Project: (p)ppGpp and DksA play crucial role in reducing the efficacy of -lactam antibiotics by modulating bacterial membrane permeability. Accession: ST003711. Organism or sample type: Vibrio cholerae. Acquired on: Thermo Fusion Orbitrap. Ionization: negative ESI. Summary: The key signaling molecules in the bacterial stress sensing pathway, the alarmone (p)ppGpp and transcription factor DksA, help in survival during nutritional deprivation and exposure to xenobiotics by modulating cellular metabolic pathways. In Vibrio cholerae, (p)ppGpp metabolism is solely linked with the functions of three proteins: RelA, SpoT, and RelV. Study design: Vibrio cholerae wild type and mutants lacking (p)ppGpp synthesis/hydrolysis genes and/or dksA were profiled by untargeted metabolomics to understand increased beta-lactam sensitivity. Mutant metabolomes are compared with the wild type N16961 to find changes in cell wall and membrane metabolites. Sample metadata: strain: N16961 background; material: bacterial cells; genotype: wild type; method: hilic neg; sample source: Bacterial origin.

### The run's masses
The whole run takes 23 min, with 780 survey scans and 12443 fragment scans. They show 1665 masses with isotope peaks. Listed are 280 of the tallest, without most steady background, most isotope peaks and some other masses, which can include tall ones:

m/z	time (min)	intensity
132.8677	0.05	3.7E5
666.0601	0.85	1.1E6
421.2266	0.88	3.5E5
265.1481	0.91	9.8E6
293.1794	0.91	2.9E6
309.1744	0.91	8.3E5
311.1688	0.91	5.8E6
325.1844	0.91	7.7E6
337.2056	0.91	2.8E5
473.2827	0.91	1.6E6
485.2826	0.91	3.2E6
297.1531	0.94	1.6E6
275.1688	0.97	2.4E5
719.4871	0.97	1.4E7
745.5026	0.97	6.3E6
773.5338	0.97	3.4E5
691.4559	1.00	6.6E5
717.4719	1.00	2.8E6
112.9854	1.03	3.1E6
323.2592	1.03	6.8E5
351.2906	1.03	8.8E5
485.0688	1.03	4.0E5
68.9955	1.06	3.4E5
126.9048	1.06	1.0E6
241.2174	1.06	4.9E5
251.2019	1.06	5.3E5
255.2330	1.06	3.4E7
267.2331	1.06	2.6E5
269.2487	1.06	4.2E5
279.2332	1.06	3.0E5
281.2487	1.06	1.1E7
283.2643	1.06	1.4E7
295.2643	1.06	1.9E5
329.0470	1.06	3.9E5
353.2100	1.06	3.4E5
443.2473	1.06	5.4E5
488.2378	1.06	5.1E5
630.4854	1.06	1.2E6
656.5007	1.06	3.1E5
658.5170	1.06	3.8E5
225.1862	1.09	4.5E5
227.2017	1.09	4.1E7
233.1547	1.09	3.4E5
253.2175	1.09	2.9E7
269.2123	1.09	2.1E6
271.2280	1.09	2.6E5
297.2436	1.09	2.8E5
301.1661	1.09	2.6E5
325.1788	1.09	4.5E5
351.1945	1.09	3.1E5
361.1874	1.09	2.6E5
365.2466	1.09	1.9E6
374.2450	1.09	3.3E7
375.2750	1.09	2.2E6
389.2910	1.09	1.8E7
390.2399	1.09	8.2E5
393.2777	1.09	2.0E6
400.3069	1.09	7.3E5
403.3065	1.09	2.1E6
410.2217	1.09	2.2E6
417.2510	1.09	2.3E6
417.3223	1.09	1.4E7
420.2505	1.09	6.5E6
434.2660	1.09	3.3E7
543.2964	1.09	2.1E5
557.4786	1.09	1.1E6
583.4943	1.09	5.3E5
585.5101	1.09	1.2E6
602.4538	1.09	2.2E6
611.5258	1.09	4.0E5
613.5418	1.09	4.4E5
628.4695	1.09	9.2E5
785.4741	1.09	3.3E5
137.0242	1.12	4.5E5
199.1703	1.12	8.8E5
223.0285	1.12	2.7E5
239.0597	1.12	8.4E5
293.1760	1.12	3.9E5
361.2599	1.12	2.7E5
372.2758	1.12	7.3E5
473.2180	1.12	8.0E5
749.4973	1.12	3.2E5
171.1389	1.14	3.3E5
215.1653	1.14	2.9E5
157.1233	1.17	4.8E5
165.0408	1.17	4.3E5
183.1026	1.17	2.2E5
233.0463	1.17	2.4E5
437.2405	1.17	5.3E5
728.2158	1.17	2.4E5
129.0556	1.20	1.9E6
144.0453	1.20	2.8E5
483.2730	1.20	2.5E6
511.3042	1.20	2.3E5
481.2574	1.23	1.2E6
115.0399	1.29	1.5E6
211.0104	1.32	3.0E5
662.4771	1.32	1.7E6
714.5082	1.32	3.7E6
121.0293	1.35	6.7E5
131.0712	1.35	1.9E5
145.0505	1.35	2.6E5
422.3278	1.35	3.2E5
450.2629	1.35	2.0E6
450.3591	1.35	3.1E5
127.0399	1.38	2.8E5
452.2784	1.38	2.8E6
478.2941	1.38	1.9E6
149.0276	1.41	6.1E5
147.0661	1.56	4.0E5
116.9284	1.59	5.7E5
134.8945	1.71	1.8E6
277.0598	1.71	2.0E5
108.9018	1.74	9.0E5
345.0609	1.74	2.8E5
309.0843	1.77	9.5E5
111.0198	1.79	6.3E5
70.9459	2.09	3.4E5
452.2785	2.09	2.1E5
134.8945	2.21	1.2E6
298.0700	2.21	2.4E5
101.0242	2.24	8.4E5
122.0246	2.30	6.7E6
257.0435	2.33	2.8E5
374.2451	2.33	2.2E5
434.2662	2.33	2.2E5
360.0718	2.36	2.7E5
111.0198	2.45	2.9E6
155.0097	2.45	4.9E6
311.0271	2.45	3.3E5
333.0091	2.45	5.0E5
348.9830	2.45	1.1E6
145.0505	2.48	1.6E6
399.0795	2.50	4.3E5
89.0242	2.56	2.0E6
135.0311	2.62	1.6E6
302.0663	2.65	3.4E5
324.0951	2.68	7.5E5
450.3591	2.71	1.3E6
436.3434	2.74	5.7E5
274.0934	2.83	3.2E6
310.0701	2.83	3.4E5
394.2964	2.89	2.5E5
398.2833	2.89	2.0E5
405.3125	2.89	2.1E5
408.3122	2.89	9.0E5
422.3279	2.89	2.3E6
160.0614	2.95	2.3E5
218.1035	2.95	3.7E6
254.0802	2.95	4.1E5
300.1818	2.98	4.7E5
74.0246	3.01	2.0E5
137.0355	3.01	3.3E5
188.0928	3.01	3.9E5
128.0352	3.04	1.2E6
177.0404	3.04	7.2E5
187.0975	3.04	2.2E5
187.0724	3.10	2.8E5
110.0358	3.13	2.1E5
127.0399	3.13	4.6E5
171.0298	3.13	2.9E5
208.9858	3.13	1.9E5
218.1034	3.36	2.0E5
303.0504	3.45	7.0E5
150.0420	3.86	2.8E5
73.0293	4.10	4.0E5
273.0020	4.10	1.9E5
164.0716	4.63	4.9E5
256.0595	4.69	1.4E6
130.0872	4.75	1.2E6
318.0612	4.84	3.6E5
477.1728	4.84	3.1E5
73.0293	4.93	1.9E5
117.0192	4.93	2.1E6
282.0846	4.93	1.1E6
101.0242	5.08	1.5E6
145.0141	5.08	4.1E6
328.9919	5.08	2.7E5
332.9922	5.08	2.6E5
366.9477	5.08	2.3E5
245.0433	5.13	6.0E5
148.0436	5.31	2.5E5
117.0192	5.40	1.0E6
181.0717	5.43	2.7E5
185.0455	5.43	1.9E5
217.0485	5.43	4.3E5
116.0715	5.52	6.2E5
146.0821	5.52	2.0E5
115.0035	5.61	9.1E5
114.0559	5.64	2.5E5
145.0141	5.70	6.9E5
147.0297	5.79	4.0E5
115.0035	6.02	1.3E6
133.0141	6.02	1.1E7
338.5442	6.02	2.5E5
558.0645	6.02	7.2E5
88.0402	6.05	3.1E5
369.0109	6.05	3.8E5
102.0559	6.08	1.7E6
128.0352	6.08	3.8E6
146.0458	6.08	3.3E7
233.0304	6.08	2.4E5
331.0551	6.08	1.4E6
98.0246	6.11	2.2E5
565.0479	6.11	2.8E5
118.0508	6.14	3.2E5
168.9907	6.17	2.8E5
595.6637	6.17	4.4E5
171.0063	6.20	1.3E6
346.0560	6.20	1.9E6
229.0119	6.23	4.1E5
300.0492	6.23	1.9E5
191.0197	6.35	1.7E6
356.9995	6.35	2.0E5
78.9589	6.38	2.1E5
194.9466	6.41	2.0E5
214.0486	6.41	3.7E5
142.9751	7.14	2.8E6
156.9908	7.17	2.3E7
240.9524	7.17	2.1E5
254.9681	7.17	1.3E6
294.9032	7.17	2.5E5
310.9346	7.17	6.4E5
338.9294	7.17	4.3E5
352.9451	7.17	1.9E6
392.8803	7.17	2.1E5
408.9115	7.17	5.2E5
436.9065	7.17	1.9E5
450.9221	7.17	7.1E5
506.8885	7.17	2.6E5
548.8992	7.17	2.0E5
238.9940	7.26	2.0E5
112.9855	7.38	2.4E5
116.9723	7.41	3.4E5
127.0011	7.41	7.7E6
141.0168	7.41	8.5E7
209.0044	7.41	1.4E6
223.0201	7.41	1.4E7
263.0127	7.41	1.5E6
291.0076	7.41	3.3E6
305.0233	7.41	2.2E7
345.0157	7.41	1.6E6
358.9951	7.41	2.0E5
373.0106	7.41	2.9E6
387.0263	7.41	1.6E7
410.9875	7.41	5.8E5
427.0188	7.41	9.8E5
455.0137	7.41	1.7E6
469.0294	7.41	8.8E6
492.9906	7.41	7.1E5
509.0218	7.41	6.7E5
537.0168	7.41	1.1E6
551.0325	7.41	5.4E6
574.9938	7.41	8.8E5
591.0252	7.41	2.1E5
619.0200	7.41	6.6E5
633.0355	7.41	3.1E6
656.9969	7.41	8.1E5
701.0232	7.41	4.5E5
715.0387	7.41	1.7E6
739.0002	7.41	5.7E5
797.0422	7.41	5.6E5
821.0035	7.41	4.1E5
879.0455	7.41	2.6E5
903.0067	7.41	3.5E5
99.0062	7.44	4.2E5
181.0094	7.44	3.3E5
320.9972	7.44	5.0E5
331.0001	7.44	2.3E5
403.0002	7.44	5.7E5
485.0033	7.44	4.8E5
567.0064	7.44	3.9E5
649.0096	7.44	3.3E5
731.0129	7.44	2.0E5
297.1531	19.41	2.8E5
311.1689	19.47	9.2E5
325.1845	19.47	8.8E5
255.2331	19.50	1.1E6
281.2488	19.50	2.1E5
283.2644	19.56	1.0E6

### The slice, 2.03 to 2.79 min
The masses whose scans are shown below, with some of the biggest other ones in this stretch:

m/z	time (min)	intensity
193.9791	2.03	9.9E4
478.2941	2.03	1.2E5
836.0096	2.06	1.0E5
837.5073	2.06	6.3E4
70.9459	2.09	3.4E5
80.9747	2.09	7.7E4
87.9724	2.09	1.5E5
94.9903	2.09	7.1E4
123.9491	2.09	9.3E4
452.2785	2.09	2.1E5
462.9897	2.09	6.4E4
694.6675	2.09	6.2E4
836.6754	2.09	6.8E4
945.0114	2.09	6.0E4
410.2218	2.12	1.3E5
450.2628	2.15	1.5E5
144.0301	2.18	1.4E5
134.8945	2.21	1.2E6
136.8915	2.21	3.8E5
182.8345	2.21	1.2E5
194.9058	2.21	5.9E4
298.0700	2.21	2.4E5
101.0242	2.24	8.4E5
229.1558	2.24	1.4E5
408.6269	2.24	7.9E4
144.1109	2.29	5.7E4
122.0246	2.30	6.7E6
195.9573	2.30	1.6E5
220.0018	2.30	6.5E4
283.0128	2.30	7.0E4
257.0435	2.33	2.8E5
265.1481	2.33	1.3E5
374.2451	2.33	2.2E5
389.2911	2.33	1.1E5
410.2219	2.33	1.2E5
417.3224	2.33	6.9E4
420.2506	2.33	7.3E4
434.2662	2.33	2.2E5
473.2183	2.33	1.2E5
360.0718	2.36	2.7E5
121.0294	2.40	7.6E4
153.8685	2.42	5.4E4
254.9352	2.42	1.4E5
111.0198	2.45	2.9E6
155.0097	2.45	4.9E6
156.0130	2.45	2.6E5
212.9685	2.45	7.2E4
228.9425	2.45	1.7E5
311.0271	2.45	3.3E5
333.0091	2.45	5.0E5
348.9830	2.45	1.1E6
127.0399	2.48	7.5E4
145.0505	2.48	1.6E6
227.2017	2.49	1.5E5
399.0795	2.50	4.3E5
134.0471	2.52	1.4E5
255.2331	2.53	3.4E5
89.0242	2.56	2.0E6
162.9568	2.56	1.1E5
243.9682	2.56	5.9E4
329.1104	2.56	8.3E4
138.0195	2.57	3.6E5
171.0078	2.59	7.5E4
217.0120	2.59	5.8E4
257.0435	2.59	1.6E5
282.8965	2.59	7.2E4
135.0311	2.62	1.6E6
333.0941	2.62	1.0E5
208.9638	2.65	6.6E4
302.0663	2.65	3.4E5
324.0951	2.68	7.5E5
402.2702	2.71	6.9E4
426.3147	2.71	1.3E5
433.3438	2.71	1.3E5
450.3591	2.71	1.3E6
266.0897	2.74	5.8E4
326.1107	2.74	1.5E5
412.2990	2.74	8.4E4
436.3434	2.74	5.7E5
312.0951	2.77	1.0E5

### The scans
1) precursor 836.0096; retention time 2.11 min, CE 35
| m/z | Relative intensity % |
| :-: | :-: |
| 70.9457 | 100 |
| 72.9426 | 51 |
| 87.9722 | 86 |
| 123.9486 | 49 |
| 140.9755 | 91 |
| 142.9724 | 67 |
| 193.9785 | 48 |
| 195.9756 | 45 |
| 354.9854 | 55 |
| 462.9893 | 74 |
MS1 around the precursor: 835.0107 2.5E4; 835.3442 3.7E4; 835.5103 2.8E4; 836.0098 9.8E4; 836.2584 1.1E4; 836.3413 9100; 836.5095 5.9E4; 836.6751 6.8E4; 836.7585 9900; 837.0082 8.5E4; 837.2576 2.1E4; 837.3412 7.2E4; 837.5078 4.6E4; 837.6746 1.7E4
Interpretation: Reads as multiply charged ion. Another ion of the same compound would help confirm this. The spectrum may be mixed.

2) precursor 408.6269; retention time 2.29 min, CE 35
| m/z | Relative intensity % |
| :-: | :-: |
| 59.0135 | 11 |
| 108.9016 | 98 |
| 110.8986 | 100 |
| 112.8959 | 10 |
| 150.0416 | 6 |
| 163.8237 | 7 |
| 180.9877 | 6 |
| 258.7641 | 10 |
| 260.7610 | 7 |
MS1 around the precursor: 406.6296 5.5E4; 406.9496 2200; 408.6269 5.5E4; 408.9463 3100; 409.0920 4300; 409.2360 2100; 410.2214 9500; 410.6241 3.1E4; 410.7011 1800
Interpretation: Reads as inorganic or metal-containing ion.

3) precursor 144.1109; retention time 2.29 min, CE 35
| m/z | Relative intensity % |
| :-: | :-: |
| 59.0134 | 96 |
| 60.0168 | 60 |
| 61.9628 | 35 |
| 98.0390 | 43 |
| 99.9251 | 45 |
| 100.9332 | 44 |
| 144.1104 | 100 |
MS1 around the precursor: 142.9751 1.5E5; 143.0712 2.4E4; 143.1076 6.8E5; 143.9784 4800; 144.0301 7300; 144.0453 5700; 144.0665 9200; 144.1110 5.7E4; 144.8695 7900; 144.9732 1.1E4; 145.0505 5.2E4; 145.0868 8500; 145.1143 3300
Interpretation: Ion formula probably C8H15O2-. What was isolated is the M+1 isotope of that ion.

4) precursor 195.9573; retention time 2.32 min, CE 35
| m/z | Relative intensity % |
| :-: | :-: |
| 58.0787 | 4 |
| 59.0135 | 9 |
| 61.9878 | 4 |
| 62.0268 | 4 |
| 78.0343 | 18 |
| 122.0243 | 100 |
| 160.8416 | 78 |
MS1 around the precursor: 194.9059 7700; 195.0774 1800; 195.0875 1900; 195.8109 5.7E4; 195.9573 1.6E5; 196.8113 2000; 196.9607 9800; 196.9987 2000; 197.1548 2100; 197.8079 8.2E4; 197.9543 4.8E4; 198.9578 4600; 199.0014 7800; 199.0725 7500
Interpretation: No confident formula. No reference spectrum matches.

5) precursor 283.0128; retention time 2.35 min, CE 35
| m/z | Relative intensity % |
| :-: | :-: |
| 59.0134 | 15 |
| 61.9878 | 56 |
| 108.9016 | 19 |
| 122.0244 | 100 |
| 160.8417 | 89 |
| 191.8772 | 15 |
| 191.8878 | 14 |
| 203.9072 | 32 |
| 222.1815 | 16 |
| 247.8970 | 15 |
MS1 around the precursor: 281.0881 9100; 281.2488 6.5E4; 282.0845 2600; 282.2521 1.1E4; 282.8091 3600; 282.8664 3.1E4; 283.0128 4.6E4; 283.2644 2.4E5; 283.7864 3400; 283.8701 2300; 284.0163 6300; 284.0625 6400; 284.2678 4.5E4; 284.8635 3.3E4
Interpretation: No confident formula. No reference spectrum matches. The spectrum may be mixed.

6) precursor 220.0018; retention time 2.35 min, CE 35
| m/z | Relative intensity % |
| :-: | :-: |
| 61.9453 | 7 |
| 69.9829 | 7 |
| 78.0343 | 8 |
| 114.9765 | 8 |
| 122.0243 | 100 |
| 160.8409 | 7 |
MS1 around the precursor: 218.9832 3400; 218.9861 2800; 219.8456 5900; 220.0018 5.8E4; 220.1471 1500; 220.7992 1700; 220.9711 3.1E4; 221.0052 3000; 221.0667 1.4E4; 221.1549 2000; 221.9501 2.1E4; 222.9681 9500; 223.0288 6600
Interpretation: Losses from the precursor: H3PO4 to 122.0243. Formula candidates: C6H7NO6P-, score 0.73; C7H7ClNO5-, score 0.27. Top candidate: [M-H]- of C6H8NO6P. Under C6H7NO6P-: assigned product ions: 122.0243 C6H4NO2-, 78.0343 C5H4N-. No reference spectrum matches.

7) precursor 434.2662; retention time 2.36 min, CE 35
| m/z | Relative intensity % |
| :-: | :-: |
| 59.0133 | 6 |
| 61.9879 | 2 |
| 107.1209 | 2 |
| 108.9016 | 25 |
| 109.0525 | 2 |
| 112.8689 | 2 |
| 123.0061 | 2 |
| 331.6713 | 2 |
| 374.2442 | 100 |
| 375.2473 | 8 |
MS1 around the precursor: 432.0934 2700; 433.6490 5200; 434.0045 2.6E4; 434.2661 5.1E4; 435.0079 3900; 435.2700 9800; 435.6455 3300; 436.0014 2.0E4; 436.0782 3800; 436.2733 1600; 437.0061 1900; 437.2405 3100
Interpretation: Losses from the precursor: C2H4O2 to 374.2442. Assigned product ions: 374.2442 C21H32N3O3-, 59.0133 C2H3O2-. Ion C23H36N3O5-, likely [M+CH3COO]- of C21H33N3O3; structure open. Likely class: Benzene and substituted derivatives.
Chance of each structure for C21H33N3O3 [M+CH3COO]-:
0.30 CC(C)(C)C(=O)Nc1cc(NC(=O)C(C)(C)C)cc(NC(=O)C(C)(C)C)c1
0.04 N-[3,5-bis(3-methylbutanoylamino)phenyl]-3-methylbutanamide, CC(C)CC(=O)Nc1cc(NC(=O)CC(C)C)cc(NC(=O)CC(C)C)c1
0.66 other

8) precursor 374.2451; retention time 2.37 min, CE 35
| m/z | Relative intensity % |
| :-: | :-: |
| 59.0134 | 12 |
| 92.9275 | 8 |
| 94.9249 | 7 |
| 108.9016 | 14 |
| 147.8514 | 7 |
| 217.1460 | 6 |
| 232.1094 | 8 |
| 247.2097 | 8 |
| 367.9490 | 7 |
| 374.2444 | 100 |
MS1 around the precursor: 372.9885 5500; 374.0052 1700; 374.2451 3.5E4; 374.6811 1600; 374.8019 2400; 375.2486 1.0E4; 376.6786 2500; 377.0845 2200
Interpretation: Elutes with scan 7, and the two masses fit one molecule, C21H33N3O3, as [M+CH3COO]- there and [M-H]- here. So this ion is probably C21H32N3O3-.

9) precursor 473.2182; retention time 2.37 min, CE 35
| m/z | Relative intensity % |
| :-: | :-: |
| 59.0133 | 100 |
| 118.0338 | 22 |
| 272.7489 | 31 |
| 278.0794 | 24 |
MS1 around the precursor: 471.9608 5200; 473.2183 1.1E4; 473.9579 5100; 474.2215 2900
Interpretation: Ion formula probably C26H33O8-.

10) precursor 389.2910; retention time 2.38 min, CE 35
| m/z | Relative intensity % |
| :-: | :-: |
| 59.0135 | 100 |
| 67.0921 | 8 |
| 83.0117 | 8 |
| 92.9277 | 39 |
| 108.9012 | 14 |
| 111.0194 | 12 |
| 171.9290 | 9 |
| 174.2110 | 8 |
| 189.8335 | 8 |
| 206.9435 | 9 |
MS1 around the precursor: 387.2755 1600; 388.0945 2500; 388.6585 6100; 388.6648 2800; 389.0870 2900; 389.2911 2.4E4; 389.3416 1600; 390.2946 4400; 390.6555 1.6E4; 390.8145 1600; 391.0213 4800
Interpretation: Ion formula C21H41O6-; adduct and structure open. A better scan would help confirm this.

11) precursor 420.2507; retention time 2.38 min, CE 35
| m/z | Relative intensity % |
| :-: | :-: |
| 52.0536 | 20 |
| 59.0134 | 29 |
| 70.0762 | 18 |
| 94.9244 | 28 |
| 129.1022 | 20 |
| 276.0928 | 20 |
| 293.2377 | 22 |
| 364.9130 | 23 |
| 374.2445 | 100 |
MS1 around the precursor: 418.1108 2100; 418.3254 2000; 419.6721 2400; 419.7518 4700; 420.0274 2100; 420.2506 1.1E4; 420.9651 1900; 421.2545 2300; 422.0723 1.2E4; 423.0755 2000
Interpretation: Appears at about the same time as scan 7, and together they fit one molecule, C21H33N3O3, as [M+CH3COO]- there and [M+HCOO]- here. From this scan alone: Losses from the precursor: CH2O2 to 374.2445. Formula candidates: C22H34N3O5-, score 0.49. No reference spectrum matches.

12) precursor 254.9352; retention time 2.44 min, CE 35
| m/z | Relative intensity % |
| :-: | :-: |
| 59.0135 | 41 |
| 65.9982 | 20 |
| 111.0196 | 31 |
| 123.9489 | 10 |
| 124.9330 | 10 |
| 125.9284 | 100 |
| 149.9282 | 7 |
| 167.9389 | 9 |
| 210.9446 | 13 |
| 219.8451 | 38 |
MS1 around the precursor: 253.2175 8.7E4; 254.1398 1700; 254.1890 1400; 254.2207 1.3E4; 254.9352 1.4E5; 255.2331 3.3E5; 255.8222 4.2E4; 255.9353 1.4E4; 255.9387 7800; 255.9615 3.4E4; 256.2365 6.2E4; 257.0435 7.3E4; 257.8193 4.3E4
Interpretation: Reads as inorganic or metal-containing ion. The spectrum may be mixed.

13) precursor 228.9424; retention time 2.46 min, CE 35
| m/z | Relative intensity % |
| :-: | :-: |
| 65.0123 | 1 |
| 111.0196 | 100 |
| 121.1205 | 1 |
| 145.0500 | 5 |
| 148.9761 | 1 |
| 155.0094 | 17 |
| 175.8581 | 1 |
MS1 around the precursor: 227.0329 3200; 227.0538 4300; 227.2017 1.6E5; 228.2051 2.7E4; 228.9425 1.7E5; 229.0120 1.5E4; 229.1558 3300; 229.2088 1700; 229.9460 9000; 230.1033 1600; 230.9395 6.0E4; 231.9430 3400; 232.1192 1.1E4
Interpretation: No confident formula. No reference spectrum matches.

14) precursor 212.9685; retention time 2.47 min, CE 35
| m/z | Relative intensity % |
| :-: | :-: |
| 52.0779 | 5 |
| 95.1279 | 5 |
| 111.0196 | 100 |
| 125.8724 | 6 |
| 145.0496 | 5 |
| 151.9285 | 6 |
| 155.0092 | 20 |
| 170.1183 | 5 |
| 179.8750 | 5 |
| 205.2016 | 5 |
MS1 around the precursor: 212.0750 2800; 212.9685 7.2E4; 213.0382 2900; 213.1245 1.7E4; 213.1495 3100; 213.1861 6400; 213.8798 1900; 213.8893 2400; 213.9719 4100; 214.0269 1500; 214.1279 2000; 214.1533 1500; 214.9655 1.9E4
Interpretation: No confident formula. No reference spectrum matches.

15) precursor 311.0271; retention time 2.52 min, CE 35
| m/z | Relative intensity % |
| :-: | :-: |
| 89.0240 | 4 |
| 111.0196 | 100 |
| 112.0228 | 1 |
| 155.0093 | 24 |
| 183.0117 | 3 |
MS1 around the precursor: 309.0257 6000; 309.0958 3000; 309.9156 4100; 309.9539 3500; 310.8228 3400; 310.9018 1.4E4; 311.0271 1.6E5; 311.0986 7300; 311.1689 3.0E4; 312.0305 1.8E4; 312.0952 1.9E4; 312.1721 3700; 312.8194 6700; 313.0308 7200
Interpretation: Ion formula C10H7N4O8-; adduct and structure open.

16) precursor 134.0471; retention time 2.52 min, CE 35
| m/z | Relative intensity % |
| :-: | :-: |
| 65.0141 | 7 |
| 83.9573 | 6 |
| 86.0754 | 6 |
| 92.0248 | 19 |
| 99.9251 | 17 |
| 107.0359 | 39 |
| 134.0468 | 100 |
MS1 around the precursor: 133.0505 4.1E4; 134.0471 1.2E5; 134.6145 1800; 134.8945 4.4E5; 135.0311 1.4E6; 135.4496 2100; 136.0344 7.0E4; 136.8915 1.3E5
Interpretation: Ion formula C5H4N5-; adduct and structure open. May be an in-source fragment.

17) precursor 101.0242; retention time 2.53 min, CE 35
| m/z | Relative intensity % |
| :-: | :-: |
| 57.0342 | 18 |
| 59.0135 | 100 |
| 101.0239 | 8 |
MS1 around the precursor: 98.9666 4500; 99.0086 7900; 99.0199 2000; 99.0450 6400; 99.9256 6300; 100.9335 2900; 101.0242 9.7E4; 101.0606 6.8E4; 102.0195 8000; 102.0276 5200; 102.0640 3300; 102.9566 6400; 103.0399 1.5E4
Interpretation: Ion C4H5O3-, likely [M-H]- of C4H6O3; structure open.
Chance of each structure for C4H6O3 [M-H]-:
0.20 Acetic anhydride, CC(=O)OC(C)=O
0.17 3,4-dihydroxybut-3-en-2-one, CC(=O)C(O)=CO
0.04 Methyl pyruvate, COC(=O)C(C)=O
0.59 other

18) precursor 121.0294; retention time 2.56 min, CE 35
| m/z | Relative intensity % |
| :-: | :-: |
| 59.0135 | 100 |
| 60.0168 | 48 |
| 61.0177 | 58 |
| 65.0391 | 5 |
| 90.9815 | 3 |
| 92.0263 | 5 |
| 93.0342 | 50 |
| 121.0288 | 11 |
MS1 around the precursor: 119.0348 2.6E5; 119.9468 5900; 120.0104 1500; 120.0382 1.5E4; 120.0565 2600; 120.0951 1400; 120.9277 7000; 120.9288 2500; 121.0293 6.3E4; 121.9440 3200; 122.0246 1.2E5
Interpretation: Losses from the precursor: CO to 93.0342. Ion C7H5O2-, likely [M-H]- of C7H6O2; structure open.

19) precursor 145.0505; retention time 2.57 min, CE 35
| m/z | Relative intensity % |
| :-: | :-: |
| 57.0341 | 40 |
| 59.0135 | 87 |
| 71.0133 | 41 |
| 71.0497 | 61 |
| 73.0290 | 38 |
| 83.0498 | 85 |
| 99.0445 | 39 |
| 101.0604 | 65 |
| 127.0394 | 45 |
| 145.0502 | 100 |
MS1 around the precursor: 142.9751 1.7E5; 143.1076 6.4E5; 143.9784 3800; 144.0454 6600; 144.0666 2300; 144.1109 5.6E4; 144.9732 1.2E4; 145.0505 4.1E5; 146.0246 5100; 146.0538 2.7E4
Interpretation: Ion formula C6H9O4-; adduct and structure open.

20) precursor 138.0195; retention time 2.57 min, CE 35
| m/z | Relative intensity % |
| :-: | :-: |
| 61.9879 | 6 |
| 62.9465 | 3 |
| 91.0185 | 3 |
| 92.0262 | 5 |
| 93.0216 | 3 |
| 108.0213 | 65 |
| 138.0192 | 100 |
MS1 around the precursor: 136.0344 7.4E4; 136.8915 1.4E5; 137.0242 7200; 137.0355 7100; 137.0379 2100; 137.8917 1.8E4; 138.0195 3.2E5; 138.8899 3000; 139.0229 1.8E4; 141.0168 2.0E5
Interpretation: Ion C6H4NO3-, likely [M-H]- of C6H5NO3; structure open.

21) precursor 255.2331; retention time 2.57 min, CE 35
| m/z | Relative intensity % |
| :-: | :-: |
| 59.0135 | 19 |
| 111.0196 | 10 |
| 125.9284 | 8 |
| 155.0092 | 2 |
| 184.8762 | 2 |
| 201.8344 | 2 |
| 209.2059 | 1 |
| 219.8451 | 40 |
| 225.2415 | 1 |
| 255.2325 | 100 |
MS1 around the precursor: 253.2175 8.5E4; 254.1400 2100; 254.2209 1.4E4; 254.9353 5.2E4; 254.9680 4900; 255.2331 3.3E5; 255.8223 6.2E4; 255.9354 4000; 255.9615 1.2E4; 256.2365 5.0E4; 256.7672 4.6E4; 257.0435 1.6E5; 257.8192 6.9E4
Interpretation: Ion C16H31O2-, likely [M-H]- of C16H32O2; structure open.

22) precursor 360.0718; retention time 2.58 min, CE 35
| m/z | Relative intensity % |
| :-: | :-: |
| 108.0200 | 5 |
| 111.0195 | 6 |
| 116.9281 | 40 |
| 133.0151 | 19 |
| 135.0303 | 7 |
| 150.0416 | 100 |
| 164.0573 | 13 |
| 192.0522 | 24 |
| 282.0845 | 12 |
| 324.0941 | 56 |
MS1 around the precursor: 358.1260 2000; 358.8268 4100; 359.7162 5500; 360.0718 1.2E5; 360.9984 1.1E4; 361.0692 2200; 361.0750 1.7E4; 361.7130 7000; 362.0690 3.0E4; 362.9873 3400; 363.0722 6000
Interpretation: Ion C12H15ClN5O6-, likely [M+Cl]- of C12H15N5O6; structure open. Likely class: Purine nucleosides.
Chance of each structure for C12H15N5O6 [M+Cl]-:
0.09 CC(=O)Nc1nc2c(ncn2C2OC(CO)C(O)C2O)c(=O)[nH]1
0.03 CC(=O)OCC1OC(n2cnc3c(=O)[nH]c(N)nc32)C(O)C1O
0.88 other

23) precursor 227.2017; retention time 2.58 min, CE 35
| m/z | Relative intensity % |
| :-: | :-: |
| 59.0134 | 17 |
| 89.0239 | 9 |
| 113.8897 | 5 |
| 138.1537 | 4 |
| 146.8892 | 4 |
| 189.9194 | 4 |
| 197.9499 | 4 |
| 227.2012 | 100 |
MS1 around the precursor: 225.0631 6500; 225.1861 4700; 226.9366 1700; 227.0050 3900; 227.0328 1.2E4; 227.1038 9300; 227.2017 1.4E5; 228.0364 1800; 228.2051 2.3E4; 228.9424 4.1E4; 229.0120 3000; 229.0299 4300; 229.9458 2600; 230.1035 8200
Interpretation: Ion C14H27O2-, likely [M-H]- of C14H28O2; structure open.

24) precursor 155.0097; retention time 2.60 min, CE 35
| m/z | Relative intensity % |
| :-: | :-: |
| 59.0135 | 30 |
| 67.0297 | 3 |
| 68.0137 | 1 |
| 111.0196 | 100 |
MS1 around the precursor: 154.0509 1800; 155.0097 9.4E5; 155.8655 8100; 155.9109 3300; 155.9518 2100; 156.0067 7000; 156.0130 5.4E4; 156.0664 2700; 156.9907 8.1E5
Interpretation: Ion C5H3N2O4-, likely [M-H]- of C5H4N2O4; structure open.
Chance of each structure for C5H4N2O4 [M-H]-:
0.15 Orotic acid, O=C(O)c1cc(O)nc(O)n1
0.85 other

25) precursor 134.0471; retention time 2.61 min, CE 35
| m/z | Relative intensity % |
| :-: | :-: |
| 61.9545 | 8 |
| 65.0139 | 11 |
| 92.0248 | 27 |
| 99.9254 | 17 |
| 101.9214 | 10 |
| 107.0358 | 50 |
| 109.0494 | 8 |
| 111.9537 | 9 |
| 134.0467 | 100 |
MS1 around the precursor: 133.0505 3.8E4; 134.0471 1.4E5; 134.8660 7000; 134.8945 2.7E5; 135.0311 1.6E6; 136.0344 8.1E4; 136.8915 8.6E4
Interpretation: Losses from the precursor: HCN to 107.0358. [M-H]- of C5H5N5; best candidate, uncertain: Adenine, Nc1nc[nH]c2ncnc1-2. A better scan would help confirm this.
Chance of each structure for C5H5N5 [M-H]-:
0.52 Adenine, Nc1nc[nH]c2ncnc1-2
0.07 1H-Pyrazolo[3,4-d]pyrimidin-4-amine, Nc1ncnc2[nH]ncc12
0.41 other

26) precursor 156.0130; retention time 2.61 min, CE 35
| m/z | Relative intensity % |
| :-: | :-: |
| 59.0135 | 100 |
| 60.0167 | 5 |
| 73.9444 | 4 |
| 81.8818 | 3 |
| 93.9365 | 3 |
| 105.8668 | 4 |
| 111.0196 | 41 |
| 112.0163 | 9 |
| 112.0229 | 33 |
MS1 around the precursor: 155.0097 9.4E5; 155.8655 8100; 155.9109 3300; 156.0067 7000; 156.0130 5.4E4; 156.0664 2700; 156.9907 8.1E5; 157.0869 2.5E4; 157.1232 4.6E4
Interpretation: Losses from the precursor: CO2 to 112.0229. Ion C5H3N2O4-, likely [M-H]- of C5H4N2O4; structure open. What was isolated is the M+1 isotope of that ion.

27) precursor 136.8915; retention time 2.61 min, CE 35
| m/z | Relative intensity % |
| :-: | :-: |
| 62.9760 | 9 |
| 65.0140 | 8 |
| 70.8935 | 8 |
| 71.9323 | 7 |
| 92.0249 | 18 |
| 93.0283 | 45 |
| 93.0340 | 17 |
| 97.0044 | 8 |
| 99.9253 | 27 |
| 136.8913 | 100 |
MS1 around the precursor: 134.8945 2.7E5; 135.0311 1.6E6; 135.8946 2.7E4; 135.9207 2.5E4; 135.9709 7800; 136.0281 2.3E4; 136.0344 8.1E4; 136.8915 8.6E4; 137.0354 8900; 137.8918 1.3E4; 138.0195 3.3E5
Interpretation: No confident formula. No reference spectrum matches.

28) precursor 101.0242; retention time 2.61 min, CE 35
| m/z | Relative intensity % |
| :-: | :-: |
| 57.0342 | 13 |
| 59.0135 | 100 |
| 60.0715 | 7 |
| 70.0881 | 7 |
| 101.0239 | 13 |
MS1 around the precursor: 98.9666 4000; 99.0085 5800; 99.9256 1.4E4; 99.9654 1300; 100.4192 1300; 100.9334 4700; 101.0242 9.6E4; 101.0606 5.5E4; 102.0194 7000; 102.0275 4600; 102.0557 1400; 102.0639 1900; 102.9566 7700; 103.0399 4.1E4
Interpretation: Losses from the precursor: C2H2O to 59.0135, CO2 to 57.0342. Ion C4H5O3-, likely [M-H]- of C4H6O3; structure open. A better scan would help confirm this.
Chance of each structure for C4H6O3 [M-H]-:
0.22 Acetic anhydride, CC(=O)OC(C)=O
0.78 other

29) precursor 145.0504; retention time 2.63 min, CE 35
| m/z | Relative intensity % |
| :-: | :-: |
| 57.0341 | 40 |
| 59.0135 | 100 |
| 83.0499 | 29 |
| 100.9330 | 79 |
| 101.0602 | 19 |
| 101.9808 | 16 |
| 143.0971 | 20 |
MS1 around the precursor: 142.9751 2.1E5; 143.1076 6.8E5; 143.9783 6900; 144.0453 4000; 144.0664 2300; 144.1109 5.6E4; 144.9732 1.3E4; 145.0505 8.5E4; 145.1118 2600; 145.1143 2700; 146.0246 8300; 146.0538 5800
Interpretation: Ion formula C6H9O4-; adduct and structure open.

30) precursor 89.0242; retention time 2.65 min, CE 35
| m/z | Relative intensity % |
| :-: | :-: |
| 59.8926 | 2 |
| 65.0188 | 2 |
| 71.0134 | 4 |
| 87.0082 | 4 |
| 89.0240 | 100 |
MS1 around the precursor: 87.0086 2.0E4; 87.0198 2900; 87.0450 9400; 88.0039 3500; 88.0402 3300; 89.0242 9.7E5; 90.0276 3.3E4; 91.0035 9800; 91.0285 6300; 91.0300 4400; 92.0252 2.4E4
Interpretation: Losses from the precursor: H2O to 71.0134. Ion formula probably C3H5O3-.

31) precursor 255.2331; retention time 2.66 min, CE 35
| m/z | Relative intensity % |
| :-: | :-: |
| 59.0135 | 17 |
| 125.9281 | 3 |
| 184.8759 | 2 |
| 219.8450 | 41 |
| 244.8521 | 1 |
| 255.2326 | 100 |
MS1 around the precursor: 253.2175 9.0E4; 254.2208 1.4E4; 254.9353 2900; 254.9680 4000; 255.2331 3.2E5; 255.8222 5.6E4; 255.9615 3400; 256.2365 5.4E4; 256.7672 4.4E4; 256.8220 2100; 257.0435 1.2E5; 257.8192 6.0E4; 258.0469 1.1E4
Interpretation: Ion C16H31O2-, likely [M-H]- of C16H32O2; structure open.

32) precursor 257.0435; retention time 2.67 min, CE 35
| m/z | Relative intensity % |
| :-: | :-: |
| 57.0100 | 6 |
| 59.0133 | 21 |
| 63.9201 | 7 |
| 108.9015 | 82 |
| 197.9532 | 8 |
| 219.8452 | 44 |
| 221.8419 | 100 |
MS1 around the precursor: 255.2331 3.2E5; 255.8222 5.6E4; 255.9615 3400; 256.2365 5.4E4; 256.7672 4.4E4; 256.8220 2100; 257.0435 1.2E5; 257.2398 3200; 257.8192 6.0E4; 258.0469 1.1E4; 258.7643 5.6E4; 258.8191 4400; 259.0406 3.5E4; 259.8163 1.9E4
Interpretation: Reads as inorganic or metal-containing ion.

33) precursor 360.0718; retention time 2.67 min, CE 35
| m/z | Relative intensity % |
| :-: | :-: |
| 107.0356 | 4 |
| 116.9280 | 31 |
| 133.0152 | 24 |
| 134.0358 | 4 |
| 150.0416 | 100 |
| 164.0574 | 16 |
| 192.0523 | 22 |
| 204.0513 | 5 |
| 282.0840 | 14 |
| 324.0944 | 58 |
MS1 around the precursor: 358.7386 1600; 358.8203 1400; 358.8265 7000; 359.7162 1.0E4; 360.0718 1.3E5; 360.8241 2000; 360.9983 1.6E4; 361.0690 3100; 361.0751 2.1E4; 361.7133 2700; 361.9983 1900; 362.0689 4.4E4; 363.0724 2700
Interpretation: Ion C12H15ClN5O6-, likely [M+Cl]- of C12H15N5O6; structure open. Likely class: Purine nucleosides.
Chance of each structure for C12H15N5O6 [M+Cl]-:
0.18 CC(=O)OCC1OC(n2cnc3c(=O)[nH]c(N)nc32)C(O)C1O
0.06 CC(=O)Nc1nc2c(ncn2C2OC(CO)C(O)C2O)c(=O)[nH]1
0.76 other

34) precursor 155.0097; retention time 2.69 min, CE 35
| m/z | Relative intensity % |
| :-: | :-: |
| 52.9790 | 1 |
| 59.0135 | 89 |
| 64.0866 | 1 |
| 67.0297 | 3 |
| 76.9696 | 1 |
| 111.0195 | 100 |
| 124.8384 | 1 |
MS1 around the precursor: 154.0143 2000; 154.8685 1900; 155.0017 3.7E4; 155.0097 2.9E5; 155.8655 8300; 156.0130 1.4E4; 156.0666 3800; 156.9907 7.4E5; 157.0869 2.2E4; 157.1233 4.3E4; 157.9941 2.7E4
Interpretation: Ion formula C5H3N2O4-; adduct and structure open.

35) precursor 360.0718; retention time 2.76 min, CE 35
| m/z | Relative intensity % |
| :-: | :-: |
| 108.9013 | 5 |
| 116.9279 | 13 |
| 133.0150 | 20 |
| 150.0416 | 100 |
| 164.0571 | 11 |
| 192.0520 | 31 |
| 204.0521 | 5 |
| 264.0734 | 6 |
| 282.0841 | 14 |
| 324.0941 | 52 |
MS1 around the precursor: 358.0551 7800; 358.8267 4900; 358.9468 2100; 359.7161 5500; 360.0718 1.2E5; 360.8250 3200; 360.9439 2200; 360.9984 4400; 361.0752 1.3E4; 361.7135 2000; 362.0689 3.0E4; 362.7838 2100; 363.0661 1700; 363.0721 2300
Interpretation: Assigned ions: 324.0941 C12H14N5O6-, 282.0841 C10H12N5O5-, 192.0520 C7H6N5O2-, 150.0416 C5H4N5O-. Ion C12H15ClN5O6-, likely [M+Cl]- of C12H15N5O6; structure open. Likely class: Purine nucleosides.
Chance of each structure for C12H15N5O6 [M+Cl]-:
0.18 CC(=O)OCC1OC(n2cnc3c(=O)[nH]c(N)nc32)C(O)C1O
0.06 CC(=O)Nc1nc2c(ncn2C2OC(CO)C(O)C2O)c(=O)[nH]1
0.76 other

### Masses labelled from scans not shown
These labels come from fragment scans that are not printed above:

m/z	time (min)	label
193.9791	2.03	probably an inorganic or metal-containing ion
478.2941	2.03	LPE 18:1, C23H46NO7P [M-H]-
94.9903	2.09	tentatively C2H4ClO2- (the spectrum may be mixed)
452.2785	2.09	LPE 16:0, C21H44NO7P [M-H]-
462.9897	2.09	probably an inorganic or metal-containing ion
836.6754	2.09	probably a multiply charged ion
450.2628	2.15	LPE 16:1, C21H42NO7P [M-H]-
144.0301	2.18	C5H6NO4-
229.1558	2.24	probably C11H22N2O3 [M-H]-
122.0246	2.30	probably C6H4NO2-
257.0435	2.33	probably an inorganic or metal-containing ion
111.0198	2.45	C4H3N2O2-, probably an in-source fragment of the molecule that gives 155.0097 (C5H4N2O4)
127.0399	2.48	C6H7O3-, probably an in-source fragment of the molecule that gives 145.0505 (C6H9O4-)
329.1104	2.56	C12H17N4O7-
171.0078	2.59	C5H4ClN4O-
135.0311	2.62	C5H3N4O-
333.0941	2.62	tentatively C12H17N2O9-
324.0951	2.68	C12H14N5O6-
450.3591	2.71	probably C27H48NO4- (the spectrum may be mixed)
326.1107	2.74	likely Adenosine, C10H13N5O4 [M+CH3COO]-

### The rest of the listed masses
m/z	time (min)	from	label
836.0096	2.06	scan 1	probably a multiply charged ion
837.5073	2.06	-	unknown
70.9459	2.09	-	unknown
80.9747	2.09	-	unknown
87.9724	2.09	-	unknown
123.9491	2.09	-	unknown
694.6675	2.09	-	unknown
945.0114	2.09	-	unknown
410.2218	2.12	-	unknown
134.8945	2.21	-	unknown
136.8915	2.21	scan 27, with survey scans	probably an isotope peak of 134.8945
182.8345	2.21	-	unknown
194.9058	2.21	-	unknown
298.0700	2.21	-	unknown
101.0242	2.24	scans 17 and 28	probably C4H6O3 [M-H]-
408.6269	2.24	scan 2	probably an inorganic or metal-containing ion
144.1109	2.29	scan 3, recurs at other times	perhaps an isotope peak of C8H15O2- (perhaps background, or a peak's tail)
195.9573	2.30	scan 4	unknown
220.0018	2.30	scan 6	unknown
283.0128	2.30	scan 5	unknown
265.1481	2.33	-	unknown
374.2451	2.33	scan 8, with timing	probably [M-H]- of the molecule that gives 434.2662 (C21H33N3O3)
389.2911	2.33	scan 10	probably C21H41O6-
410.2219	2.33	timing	probably [M+Cl]- of the molecule that gives 434.2662 (C21H33N3O3)
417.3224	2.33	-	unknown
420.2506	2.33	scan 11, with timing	probably [M+HCOO]- of the molecule that gives 434.2662 (C21H33N3O3)
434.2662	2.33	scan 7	probably C21H33N3O3 [M+CH3COO]-
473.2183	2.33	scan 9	tentatively C26H33O8-
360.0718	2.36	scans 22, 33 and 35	probably C12H15N5O6 [M+Cl]-
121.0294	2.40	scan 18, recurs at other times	probably C7H6O2 [M-H]- (perhaps background, or a peak's tail)
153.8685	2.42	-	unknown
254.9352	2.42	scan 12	probably an inorganic or metal-containing ion
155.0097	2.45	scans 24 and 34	probably C5H4N2O4 [M-H]-
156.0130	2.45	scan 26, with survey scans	probably an isotope peak of 155.0097
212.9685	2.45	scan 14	unknown
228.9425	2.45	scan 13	unknown
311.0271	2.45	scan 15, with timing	probably [2M-H]- of the molecule that gives 155.0097 (C5H4N2O4)
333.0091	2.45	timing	probably [2M+Na-2H]- of the molecule that gives 155.0097 (C5H4N2O4)
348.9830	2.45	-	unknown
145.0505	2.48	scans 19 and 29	C6H9O4-
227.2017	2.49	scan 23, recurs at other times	probably C14H28O2 [M-H]- (perhaps background, or a peak's tail)
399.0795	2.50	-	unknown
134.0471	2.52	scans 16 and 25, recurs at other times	tentatively Adenine, C5H5N5 [M-H]- (perhaps background, or a peak's tail)
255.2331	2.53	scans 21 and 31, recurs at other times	probably C16H32O2 [M-H]- (perhaps background, or a peak's tail)
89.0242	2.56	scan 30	tentatively C3H5O3-
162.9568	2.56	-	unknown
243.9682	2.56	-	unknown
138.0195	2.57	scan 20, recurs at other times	probably C6H5NO3 [M-H]- (perhaps background, or a peak's tail)
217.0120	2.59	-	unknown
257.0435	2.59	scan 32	probably an inorganic or metal-containing ion
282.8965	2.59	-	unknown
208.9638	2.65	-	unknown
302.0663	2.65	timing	probably [M+Cl]- of the molecule that gives 326.1107 (likely Adenosine)
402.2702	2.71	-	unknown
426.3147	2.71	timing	probably [M+Cl]- of the molecule that gives 450.3591 (C25H45NO2)
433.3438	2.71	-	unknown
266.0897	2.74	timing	probably [M-H]- of the molecule that gives 326.1107 (likely Adenosine)
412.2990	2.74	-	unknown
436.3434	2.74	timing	probably [M+HCOO]- of the molecule that gives 450.3591 (C25H45NO2)
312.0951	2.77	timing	probably [M+HCOO]- of the molecule that gives 326.1107 (likely Adenosine)

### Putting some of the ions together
- At 2.33 min, 4 masses probably come from one molecule, C21H33N3O3: 434.2662 [M+CH3COO]-, 374.2451 [M-H]-, 420.2506 [M+HCOO]- and 410.2219 [M+Cl]-.
- At 2.45 min, 4 masses probably come from one molecule, C5H4N2O4: 155.0097 [M-H]-, 311.0271 [2M-H]-, 333.0091 [2M+Na-2H]- and 111.0198 fragment.
- At 2.71 min, 3 masses probably come from one molecule, C25H45NO2: 450.3591 [M+CH3COO]-, 436.3434 [M+HCOO]- and 426.3147 [M+Cl]-.
- At 2.74 min, 4 masses probably come from one molecule, likely Adenosine (C10H13N5O4): 326.1107 [M+CH3COO]-, 266.0897 [M-H]-, 312.0951 [M+HCOO]- and 302.0663 [M+Cl]-.